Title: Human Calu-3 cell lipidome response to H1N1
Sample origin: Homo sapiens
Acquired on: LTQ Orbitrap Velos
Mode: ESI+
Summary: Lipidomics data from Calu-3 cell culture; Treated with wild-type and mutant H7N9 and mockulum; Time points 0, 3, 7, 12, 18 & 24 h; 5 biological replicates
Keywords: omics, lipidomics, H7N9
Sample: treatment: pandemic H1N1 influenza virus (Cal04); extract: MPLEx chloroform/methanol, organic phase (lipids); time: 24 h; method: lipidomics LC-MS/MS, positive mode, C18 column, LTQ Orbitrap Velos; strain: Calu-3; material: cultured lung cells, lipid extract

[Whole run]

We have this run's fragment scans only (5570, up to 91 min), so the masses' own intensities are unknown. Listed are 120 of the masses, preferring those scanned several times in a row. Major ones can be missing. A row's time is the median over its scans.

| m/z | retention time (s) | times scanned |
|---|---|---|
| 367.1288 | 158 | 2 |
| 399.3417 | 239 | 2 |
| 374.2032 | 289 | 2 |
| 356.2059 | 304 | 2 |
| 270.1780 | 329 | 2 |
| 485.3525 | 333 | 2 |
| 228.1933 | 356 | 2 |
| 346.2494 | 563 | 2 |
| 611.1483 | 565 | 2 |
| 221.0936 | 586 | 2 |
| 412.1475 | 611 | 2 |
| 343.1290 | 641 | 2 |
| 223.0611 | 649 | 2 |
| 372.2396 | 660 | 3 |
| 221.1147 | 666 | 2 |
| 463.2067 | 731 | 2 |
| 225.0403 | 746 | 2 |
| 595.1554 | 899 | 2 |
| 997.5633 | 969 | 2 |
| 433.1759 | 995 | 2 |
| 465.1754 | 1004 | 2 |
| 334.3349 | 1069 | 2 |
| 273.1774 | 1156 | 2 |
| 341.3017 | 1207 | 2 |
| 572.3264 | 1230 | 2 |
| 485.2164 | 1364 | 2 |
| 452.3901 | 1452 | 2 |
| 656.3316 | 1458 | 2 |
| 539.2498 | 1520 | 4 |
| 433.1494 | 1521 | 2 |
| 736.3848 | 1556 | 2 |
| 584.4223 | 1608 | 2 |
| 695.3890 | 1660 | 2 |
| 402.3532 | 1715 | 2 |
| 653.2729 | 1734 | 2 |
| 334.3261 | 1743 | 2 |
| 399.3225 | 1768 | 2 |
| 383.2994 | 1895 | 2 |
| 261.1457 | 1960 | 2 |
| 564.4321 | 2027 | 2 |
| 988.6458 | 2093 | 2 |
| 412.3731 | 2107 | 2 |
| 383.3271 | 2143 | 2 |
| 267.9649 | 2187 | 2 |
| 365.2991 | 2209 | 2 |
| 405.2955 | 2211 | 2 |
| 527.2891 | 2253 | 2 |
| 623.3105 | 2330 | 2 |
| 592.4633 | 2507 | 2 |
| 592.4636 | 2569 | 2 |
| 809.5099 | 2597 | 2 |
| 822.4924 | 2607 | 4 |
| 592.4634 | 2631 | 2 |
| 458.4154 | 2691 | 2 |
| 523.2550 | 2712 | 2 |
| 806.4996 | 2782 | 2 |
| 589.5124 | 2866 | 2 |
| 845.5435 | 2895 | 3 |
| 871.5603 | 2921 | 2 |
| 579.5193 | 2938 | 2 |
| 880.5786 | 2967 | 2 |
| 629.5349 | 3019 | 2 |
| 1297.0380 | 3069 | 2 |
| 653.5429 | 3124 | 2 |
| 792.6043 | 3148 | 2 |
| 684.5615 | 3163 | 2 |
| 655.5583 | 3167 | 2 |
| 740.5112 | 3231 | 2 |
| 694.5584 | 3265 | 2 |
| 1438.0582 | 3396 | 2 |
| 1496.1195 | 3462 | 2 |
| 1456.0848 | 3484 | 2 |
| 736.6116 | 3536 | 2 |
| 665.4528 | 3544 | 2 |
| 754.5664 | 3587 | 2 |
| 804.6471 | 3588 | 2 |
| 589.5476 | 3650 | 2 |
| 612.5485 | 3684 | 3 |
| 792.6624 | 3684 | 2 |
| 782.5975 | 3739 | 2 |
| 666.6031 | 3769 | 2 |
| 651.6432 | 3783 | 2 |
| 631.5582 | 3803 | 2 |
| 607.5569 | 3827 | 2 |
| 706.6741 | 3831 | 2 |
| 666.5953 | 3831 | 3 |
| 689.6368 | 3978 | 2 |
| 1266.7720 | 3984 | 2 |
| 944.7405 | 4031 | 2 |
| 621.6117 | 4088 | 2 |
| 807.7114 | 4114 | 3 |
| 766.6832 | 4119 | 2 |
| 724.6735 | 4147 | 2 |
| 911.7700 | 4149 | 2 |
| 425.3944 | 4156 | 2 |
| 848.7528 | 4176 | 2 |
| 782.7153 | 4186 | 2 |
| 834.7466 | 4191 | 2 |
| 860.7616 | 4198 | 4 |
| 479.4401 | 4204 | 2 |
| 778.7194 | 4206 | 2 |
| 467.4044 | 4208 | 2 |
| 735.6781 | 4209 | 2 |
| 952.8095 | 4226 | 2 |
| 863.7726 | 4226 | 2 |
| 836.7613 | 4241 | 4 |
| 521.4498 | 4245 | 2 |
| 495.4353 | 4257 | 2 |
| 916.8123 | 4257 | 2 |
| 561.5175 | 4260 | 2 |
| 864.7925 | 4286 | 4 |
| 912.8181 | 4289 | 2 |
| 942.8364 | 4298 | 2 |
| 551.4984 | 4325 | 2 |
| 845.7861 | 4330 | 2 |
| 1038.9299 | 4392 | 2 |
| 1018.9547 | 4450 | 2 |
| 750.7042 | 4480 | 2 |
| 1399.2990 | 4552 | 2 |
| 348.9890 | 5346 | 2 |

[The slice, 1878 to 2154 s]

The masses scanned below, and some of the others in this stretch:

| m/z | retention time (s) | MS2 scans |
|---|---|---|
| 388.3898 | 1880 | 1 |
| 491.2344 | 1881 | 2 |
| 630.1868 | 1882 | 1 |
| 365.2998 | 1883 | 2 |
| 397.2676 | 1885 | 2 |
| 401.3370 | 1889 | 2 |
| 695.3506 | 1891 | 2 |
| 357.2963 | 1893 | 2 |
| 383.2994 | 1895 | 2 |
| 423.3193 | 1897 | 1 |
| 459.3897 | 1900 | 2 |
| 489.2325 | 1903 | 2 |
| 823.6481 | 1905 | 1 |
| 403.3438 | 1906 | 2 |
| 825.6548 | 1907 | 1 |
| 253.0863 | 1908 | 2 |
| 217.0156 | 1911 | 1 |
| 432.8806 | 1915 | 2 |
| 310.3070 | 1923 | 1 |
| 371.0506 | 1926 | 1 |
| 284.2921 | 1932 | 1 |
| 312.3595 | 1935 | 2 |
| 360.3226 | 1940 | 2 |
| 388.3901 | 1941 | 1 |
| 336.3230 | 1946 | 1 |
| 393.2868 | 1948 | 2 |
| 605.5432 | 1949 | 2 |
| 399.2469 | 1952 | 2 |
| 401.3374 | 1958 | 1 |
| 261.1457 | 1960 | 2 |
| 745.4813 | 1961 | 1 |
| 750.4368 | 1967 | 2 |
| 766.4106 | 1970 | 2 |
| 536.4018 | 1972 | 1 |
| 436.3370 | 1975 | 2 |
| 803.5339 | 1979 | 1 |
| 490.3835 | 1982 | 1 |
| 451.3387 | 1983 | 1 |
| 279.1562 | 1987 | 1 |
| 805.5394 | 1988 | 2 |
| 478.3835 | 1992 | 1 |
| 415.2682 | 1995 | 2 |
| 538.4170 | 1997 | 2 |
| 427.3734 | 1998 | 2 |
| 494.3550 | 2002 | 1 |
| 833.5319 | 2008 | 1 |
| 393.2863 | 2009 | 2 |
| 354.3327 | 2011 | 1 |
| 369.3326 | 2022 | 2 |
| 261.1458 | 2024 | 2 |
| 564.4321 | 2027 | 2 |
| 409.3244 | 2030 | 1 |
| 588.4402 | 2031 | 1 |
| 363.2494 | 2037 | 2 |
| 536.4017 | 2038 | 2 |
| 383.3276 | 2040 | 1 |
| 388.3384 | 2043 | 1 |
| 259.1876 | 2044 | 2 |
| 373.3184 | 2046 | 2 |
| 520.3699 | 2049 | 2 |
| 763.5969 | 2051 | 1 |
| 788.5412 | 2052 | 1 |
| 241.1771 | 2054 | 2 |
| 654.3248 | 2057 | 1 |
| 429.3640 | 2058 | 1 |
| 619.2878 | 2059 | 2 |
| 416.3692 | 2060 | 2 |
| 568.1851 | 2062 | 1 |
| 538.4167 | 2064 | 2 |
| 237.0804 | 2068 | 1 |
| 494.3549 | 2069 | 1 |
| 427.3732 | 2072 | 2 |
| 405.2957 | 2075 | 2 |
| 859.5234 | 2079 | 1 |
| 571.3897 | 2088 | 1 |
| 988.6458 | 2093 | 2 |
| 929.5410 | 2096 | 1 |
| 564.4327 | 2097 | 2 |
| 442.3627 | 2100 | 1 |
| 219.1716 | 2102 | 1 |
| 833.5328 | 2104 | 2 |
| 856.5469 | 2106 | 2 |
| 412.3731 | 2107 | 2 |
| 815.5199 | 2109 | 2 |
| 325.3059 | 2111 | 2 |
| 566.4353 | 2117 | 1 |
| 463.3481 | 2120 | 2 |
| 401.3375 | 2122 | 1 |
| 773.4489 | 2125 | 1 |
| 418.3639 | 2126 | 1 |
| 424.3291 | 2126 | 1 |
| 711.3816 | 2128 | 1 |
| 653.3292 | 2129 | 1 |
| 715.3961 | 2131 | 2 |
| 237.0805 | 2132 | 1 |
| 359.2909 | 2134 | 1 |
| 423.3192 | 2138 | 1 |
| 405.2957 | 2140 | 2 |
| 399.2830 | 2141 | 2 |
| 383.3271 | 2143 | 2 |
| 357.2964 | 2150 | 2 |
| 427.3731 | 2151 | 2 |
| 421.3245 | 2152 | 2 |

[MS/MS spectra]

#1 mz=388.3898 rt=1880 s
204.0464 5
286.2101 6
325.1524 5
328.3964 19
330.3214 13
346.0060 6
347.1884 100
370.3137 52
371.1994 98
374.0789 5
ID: Tentative composition C27H50N+. This scan alone may not settle the call.

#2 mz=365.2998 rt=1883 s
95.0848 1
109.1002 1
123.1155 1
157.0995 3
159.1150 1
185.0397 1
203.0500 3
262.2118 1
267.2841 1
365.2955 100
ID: Small ions: 159.1150 C12H15+, 157.0995 C12H13+, 123.1155 C9H15+, 109.1002 C8H13+, 95.0848 C7H11+.

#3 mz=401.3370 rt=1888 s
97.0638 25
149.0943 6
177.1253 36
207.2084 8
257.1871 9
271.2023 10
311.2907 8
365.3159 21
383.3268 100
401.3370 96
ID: [M+H]+ of C27H44O2; best candidate, uncertain: 7-alpha-hydroxy-4-cholesten-3-one, CC(C)CCCC(C)C1CCC2C3C(O)CC4=CC(=O)CCC4(C)C3CCC12C.
Structure candidates for C27H44O2 [M+H]+, most likely first: 7-alpha-hydroxy-4-cholesten-3-one, CC(C)CCCC(C)C1CCC2C3C(O)CC4=CC(=O)CCC4(C)C3CCC12C: 0.53; CC(C)CCCC(C)C1CC(O)C2C3CC=C4CC(=O)CCC4(C)C3CCC12C: 0.07; CC(C)CCCC(C)C1CCC2C3CCC4=CC(=O)CCC4(C)C3C(O)CC12C: 0.05; CC(C)CCCC(C)C1CCC2C3CC(O)C4=CC(=O)CCC4(C)C3CCC12C: 0.05; alfacalcidol, C=C1C(=CC=C2CCCC3(C)C2CCC3C(C)CCCC(C)C)CC(O)CC1O: 0.04; something else: 0.26
Peak formulas, by exact mass: m/z 401.3370 C27H45O2+ precursor; m/z 383.3268 C27H43O+ (H2O lost); m/z 365.3159 C27H41+ (2 H2O lost); m/z 311.2907 C20H39O2+ (C7H6 lost); m/z 271.2023 C19H27O+; m/z 257.1871 C18H25O+; m/z 207.2084 C15H27+; m/z 177.1253 C12H17O+; m/z 149.0943 C10H13O+; m/z 97.0638 C6H9O+

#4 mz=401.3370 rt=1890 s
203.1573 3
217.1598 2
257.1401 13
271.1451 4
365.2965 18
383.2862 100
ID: The ion is C27H45O2+. This scan alone may not settle the call. Some main peaks are unassigned, so the spectrum may be mixed.

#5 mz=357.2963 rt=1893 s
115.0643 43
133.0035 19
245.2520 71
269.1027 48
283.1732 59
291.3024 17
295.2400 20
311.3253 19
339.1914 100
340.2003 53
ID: The ion is C21H41O4+. This scan alone may not settle the call. Some main peaks are unassigned, so the spectrum may be mixed.

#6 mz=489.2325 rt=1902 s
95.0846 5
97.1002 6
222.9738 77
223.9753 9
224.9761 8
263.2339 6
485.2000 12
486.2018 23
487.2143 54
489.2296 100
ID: Small ions: 97.1002 C7H13+, 95.0846 C7H11+.

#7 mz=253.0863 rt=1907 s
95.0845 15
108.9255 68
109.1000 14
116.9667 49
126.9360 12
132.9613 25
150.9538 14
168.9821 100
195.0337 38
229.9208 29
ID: Small ions: 109.1000 C8H13+, 95.0845 C7H11+.

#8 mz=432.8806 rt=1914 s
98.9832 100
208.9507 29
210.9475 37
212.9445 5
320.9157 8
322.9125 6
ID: Likely inorganic or metal-containing ion.

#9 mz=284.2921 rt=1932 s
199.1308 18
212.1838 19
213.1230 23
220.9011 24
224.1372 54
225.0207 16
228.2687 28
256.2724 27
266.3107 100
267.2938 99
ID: Tentative composition C18H38NO+. Some main peaks are unassigned, so the spectrum may be mixed.

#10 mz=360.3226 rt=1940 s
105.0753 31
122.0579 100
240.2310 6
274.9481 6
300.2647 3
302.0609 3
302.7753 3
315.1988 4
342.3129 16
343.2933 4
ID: The ion is C24H42NO+.
Peak formulas, by exact mass: m/z 122.0579 C7H8NO+

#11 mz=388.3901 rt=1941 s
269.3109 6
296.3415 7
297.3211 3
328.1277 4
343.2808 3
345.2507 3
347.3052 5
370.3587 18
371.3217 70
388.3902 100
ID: Tentative composition C27H50N+.

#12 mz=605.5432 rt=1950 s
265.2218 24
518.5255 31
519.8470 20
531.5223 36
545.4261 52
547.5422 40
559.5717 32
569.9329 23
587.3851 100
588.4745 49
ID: The ion is C39H73O4+. This scan alone may not settle the call. Some main peaks are unassigned, so the spectrum may be mixed.

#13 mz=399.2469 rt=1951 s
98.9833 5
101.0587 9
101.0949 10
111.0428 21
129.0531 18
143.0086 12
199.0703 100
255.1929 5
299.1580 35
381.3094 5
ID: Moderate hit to Tri(butoxyethyl)phosphate, CCCCOCCOP(=O)(OCCOCCCC)OCCOCCCC; C18H39O7P as [M+H]+. The formula is firmer than the structure.
Peak formulas, by exact mass: m/z 299.1580 C12H28O6P+; m/z 199.0703 C6H16O5P+; m/z 143.0086 C2H8O5P+; m/z 101.0949 C6H13O+; m/z 98.9833 H4O4P+

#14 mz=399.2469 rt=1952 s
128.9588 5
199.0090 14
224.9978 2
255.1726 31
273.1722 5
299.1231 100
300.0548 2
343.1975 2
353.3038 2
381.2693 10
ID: [M+H]+ of C18H39O7P, probably Tri(butoxyethyl)phosphate, CCCCOCCOP(=O)(OCCOCCCC)OCCOCCCC. Class: Organic phosphoric acids and derivatives. This scan alone may not settle the call.
Structure candidates for C18H39O7P [M+H]+, most likely first: Tri(butoxyethyl)phosphate, CCCCOCCOP(=O)(OCCOCCCC)OCCOCCCC: 0.85; something else: 0.15
Peak formulas, by exact mass: m/z 299.1231 C11H24O7P+

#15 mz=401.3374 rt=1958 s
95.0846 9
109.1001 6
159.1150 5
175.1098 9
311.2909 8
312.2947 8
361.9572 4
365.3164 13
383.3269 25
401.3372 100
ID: The ion is C27H45O2+. Class: Steroids and steroid derivatives.
Peak formulas, by exact mass: m/z 401.3372 C27H45O2+ precursor; m/z 383.3269 C27H43O+ (H2O lost); m/z 365.3164 C27H41+ (2 H2O lost); m/z 311.2909 C20H39O2+ (C7H6 lost); m/z 175.1098 C12H15O+; m/z 159.1150 C12H15+; m/z 109.1001 C8H13+; m/z 95.0846 C7H11+

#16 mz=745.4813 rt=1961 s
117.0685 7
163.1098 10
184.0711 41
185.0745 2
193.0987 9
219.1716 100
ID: Candidate ion formulas, none certain: C43H69O10+, score 0.84. The first would be C43H68O10 as [M+H]+. Assuming C43H69O10+: fragment formulas: 219.1716 C15H23O+, 193.0987 C15H13+, 163.1098 C11H15O+, 117.0685 C9H9+.

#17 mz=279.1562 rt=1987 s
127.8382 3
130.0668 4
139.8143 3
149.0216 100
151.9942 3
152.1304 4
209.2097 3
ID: Likely formula C16H22O4 ([M+H]+, ion C16H23O4+). Class: Benzene and substituted derivatives.
Structure candidates for C16H22O4 [M+H]+, most likely first: Dibutyl phthalate, CCCCOC(=O)c1ccccc1C(=O)OCCCC: 0.23; Octyl hydrogen phthalate, CCCCCCCCOC(=O)c1ccccc1C(=O)O: 0.05; Diisobutyl phthalate, CC(C)COC(=O)c1ccccc1C(=O)OCC(C)C: 0.04; something else: 0.68
Peak formulas, by exact mass: m/z 149.0216 C8H5O3+

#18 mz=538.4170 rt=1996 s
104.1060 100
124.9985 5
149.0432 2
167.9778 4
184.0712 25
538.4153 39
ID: The ion is C28H61NO6P+.
Peak formulas, by exact mass: m/z 538.4153 C28H61NO6P+ precursor; m/z 184.0712 C5H15NO4P+; m/z 124.9985 C2H6O4P+; m/z 104.1060 C5H14NO+

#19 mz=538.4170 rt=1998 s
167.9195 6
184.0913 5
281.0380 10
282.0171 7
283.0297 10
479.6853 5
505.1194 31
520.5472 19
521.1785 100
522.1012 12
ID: The ion is C28H61NO6P+. This scan alone may not settle the call. Some main peaks are unassigned, so the spectrum may be mixed.

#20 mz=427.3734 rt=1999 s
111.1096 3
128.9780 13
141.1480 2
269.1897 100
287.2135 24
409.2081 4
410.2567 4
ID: The ion is C26H51O4+. This scan alone may not settle the call. Some main peaks are unassigned, so the spectrum may be mixed.

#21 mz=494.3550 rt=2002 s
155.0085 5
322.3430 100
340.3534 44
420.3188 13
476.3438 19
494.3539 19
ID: Lipid LPE O-20:1 (C25H52NO6P, [M+H]+); chains and positions are not fixed.
Peak formulas, by exact mass: m/z 494.3539 C25H53NO6P+ precursor; m/z 476.3438 C25H51NO5P+ (H2O lost); m/z 420.3188 C22H47NO4P+ (C3H6O2 lost); m/z 340.3534 C22H46NO+; m/z 322.3430 C22H44N+; m/z 155.0085 C3H8O5P+

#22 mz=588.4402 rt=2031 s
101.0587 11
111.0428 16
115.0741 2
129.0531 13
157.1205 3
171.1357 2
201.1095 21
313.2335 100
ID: Likely formula C32H58O8 ([M+NH4]+, ion C32H62NO8+).
Peak formulas, by exact mass: m/z 313.2335 C18H33O4+; m/z 201.1095 C10H17O4+; m/z 129.0531 C6H9O3+; m/z 111.0428 C6H7O2+; m/z 101.0587 C5H9O2+

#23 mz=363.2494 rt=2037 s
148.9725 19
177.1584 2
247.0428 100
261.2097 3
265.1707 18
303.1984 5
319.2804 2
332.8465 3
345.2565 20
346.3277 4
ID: Tentative composition C22H35O4+. Some main peaks are unassigned, so the spectrum may be mixed.

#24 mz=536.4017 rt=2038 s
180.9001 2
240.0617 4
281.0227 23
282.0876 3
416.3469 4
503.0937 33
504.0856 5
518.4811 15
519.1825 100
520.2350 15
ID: The ion is C28H59NO6P+. This scan alone may not settle the call. Some main peaks are unassigned, so the spectrum may be mixed.

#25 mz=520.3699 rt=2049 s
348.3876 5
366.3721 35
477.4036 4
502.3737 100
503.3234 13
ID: The ion is C27H55NO6P+. This scan alone may not settle the call. Some main peaks are unassigned, so the spectrum may be mixed.

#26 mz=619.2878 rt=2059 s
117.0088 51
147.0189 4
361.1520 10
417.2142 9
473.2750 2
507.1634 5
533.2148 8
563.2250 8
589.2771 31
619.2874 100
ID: Losses from the precursor: CH2O to 589.2771, C4H8 to 563.2250.

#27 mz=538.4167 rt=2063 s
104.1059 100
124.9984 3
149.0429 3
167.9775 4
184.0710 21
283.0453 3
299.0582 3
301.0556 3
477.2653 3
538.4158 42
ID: Likely formula C28H60NO6P ([M+H]+, ion C28H61NO6P+).
Peak formulas, by exact mass: m/z 538.4158 C28H61NO6P+ precursor; m/z 184.0710 C5H15NO4P+; m/z 104.1059 C5H14NO+

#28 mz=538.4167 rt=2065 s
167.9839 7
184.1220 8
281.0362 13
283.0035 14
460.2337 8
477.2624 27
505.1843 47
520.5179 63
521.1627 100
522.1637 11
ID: The ion is C28H61NO6P+. This scan alone may not settle the call. Some main peaks are unassigned, so the spectrum may be mixed.

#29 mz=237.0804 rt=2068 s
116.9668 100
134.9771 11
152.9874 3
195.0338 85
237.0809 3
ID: Likely inorganic or metal-containing ion.

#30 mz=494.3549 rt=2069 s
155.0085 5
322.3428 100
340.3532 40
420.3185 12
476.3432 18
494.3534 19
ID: Lipid LPE O-20:1 (C25H52NO6P, [M+H]+); chains and positions are not fixed.
Peak formulas, by exact mass: m/z 494.3534 C25H53NO6P+ precursor; m/z 420.3185 C22H47NO4P+ (C3H6O2 lost); m/z 340.3532 C22H46NO+; m/z 322.3428 C22H44N+; m/z 155.0085 C3H8O5P+

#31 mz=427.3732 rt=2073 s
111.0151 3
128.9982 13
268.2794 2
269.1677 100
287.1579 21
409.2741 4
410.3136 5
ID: The ion is C26H51O4+. This scan alone may not settle the call. Some main peaks are unassigned, so the spectrum may be mixed.

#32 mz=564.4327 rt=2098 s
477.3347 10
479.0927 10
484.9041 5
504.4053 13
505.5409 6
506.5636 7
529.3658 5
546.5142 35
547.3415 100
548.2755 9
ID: The ion is C30H63NO6P+. This scan alone may not settle the call. Some main peaks are unassigned, so the spectrum may be mixed.

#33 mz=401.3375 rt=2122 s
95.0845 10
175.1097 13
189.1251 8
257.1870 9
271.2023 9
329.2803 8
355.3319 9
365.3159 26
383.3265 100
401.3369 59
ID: The ion is C27H45O2+. Class: Steroids and steroid derivatives.
Peak formulas, by exact mass: m/z 401.3369 C27H45O2+ precursor; m/z 383.3265 C27H43O+ (H2O lost); m/z 365.3159 C27H41+ (2 H2O lost); m/z 355.3319 C26H43+ (CH2O2 lost); m/z 329.2803 C23H37O+ (C4H8O lost); m/z 271.2023 C19H27O+; m/z 257.1870 C18H25O+; m/z 189.1251 C13H17O+; m/z 175.1097 C12H15O+; m/z 95.0845 C7H11+

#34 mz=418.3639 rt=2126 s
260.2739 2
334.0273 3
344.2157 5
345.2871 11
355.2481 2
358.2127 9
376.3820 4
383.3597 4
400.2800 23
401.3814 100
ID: Tentative composition C27H48NO2+. This ion alone may not settle the call. Some main peaks are unassigned, so the spectrum may be mixed.

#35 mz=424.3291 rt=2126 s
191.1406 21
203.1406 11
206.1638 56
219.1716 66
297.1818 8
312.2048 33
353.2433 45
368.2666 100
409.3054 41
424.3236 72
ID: Losses from the precursor: C4H8 to 368.2666. Candidate ion formulas, none certain: C27H42N3O+, score 0.24.

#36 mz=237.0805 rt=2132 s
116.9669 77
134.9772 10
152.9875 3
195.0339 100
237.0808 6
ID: Likely inorganic or metal-containing ion.

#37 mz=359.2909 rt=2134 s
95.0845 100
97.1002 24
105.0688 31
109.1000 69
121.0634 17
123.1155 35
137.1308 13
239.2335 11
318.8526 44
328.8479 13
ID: The ion is C24H39O2+.
Structure candidates, most likely first: 1-Phenyloctadecane-1,3-dione, CCCCCCCCCCCCCCCC(=O)CC(=O)c1ccccc1 as [M+H]+: 0.13; [(2R)-2-hydroxy-2-phenylethyl] hexadecanoate, CCCCCCCCCCCCCCCC(=O)OCC(O)c1ccccc1 as [M+H-H2O]+: 0.04; (4-ethenylphenyl) hexadecanoate, C=Cc1ccc(OC(=O)CCCCCCCCCCCCCCC)cc1 as [M+H]+: 0.03; [(Z)-2-phenylethenyl] hexadecanoate, CCCCCCCCCCCCCCCC(=O)OC=Cc1ccccc1 as [M+H]+ (in silico): 0.03; something else: 0.77
Peak formulas, by exact mass: m/z 239.2335 C16H31O+; m/z 137.1308 C10H17+; m/z 123.1155 C9H15+; m/z 121.0634 C8H9O+; m/z 109.1000 C8H13+; m/z 105.0688 C8H9+; m/z 97.1002 C7H13+; m/z 95.0845 C7H11+

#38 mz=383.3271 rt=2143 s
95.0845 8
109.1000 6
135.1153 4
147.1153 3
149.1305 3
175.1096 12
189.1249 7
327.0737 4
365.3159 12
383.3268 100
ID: The ion is C27H43O+. Class: Steroids and steroid derivatives.
Peak formulas, by exact mass: m/z 383.3268 C27H43O+ precursor; m/z 365.3159 C27H41+ (H2O lost); m/z 189.1249 C13H17O+; m/z 175.1096 C12H15O+; m/z 149.1305 C11H17+; m/z 147.1153 C11H15+; m/z 135.1153 C10H15+; m/z 109.1000 C8H13+; m/z 95.0845 C7H11+

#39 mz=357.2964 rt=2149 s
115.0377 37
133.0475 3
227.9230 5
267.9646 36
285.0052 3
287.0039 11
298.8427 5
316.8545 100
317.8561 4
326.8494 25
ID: Tentative composition C21H41O4+. Some main peaks are unassigned, so the spectrum may be mixed.

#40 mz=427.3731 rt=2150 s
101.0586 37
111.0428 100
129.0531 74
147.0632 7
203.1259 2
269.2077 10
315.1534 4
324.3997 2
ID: Likely formula C26H50O4 ([M+H]+, ion C26H51O4+). Class: Fatty Acyls.
Structure candidates for C26H50O4 [M+H]+, most likely first: bis(8-methylnonyl) hexanedioate, CC(C)CCCCCCCOC(=O)CCCCC(=O)OCCCCCCCC(C)C: 0.21; didecyl hexanedioate, CCCCCCCCCCOC(=O)CCCCC(=O)OCCCCCCCCCC: 0.08; bis(5-methyl-2-propan-2-ylhexyl) hexanedioate, CC(C)CCC(COC(=O)CCCCC(=O)OCC(CCC(C)C)C(C)C)C(C)C: 0.03; something else: 0.68
Peak formulas, by exact mass: m/z 269.2077 C16H29O3+; m/z 147.0632 C6H11O4+; m/z 129.0531 C6H9O3+; m/z 111.0428 C6H7O2+; m/z 101.0586 C5H9O2+

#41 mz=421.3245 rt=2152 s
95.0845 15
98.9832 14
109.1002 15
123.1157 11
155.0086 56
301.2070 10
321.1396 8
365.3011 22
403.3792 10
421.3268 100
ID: Small ions: 123.1157 C9H15+, 109.1002 C8H13+, 95.0845 C7H11+.

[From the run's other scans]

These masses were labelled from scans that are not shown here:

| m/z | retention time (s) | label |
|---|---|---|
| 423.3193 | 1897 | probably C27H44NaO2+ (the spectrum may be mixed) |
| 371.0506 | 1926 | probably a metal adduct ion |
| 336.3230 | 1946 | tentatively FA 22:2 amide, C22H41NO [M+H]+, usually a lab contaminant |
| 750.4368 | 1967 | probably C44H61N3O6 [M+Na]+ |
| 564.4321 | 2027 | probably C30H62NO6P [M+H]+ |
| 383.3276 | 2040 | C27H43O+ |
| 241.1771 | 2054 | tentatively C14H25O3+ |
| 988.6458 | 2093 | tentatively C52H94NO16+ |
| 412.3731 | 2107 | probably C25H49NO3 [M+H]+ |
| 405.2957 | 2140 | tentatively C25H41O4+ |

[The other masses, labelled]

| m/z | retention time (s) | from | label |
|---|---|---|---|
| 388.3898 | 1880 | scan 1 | tentatively C27H50N+ |
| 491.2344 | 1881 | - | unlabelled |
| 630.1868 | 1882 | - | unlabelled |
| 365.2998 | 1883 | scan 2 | unlabelled |
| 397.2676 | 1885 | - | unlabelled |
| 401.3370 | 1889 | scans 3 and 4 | tentatively 7-alpha-hydroxy-4-cholesten-3-one, C27H44O2 [M+H]+ |
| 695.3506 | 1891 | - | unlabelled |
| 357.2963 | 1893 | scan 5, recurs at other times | probably C21H41O4+ (the spectrum may be mixed) (perhaps background, or a peak's tail) |
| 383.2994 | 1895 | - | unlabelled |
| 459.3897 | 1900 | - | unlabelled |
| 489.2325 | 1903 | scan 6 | unlabelled |
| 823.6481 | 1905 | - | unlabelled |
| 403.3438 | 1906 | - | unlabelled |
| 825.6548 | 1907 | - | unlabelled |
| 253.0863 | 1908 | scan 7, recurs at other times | unlabelled (perhaps background, or a peak's tail) |
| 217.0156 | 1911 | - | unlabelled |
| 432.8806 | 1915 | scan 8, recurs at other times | probably an inorganic or metal-containing ion (perhaps background, or a peak's tail) |
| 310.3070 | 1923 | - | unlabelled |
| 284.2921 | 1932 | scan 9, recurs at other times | tentatively C18H38NO+ (the spectrum may be mixed) (perhaps background, or a peak's tail) |
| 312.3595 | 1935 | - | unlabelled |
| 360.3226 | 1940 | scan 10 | C24H42NO+ |
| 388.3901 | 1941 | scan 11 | tentatively C27H50N+ |
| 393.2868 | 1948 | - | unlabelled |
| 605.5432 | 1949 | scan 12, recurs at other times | probably C39H73O4+ (the spectrum may be mixed) (perhaps background, or a peak's tail) |
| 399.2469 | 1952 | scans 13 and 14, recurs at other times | likely Tri(butoxyethyl)phosphate, C18H39O7P [M+H]+, usually a lab contaminant (perhaps background, or a peak's tail) |
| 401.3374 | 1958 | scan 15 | C27H45O2+ |
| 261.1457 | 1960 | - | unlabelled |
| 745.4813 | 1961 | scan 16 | unlabelled |
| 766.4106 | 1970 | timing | probably [M+K]+ of the molecule that gives 750.4368 (C44H61N3O6) |
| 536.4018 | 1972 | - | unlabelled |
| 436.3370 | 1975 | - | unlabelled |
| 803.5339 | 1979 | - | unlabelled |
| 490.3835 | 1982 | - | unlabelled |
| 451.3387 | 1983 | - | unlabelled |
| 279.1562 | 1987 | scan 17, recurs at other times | probably C16H22O4 [M+H]+ (perhaps background, or a peak's tail) |
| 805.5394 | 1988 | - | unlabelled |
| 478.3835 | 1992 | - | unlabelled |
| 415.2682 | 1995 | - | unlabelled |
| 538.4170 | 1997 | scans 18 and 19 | C28H61NO6P+ |
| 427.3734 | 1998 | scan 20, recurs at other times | probably C26H51O4+ (the spectrum may be mixed) (perhaps background, or a peak's tail) |
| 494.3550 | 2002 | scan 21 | LPE O-20:1, C25H52NO6P [M+H]+ |
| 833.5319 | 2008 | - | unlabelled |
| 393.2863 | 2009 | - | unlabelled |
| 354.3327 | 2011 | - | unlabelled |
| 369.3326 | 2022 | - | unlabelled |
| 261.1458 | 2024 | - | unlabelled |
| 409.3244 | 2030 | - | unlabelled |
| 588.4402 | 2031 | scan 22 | probably C32H58O8 [M+NH4]+ |
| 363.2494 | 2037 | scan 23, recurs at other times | tentatively C22H35O4+ (the spectrum may be mixed) (perhaps background, or a peak's tail) |
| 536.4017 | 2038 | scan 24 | probably C28H59NO6P+ (the spectrum may be mixed) |
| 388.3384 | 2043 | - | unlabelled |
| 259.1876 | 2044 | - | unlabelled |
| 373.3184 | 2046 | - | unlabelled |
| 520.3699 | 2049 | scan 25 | probably C27H55NO6P+ (the spectrum may be mixed) |
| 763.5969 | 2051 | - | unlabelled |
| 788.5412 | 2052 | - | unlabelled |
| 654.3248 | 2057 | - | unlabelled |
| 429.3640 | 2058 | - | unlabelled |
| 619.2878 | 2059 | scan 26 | unlabelled |
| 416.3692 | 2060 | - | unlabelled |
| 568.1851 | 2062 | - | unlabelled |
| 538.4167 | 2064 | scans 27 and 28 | probably C28H60NO6P [M+H]+ |
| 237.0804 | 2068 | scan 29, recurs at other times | probably an inorganic or metal-containing ion (perhaps background, or a peak's tail) |
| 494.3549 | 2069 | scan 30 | LPE O-20:1, C25H52NO6P [M+H]+ |
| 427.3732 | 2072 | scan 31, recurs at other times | probably C26H51O4+ (the spectrum may be mixed) (perhaps background, or a peak's tail) |
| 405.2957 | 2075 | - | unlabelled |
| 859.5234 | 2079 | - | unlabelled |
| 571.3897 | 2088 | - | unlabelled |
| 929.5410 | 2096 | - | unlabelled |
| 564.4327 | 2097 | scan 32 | probably C30H63NO6P+ (the spectrum may be mixed) |
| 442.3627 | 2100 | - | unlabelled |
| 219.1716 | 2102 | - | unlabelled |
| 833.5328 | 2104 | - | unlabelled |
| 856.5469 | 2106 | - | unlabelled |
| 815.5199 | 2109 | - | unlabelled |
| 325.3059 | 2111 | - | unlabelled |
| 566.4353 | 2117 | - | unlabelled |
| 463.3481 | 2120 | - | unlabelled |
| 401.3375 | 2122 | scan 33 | C27H45O2+ |
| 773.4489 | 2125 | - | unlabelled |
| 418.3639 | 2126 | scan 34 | tentatively C27H48NO2+ (the spectrum may be mixed) |
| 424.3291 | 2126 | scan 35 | unlabelled |
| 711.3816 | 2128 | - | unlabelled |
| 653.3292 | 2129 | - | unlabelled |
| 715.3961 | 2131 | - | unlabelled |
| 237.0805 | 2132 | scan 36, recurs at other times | probably an inorganic or metal-containing ion (perhaps background, or a peak's tail) |
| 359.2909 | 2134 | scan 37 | C24H39O2+ |
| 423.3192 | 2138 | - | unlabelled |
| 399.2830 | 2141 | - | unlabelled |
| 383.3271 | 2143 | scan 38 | C27H43O+ |
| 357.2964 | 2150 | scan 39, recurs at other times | tentatively C21H41O4+ (the spectrum may be mixed) (perhaps background, or a peak's tail) |
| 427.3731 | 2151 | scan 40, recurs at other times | probably C26H50O4 [M+H]+ (perhaps background, or a peak's tail) |
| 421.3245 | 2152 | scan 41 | unlabelled |

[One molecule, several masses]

- At 1967 s, 2 masses probably come from one molecule, C44H61N3O6: 750.4368 [M+Na]+ and 766.4106 [M+K]+.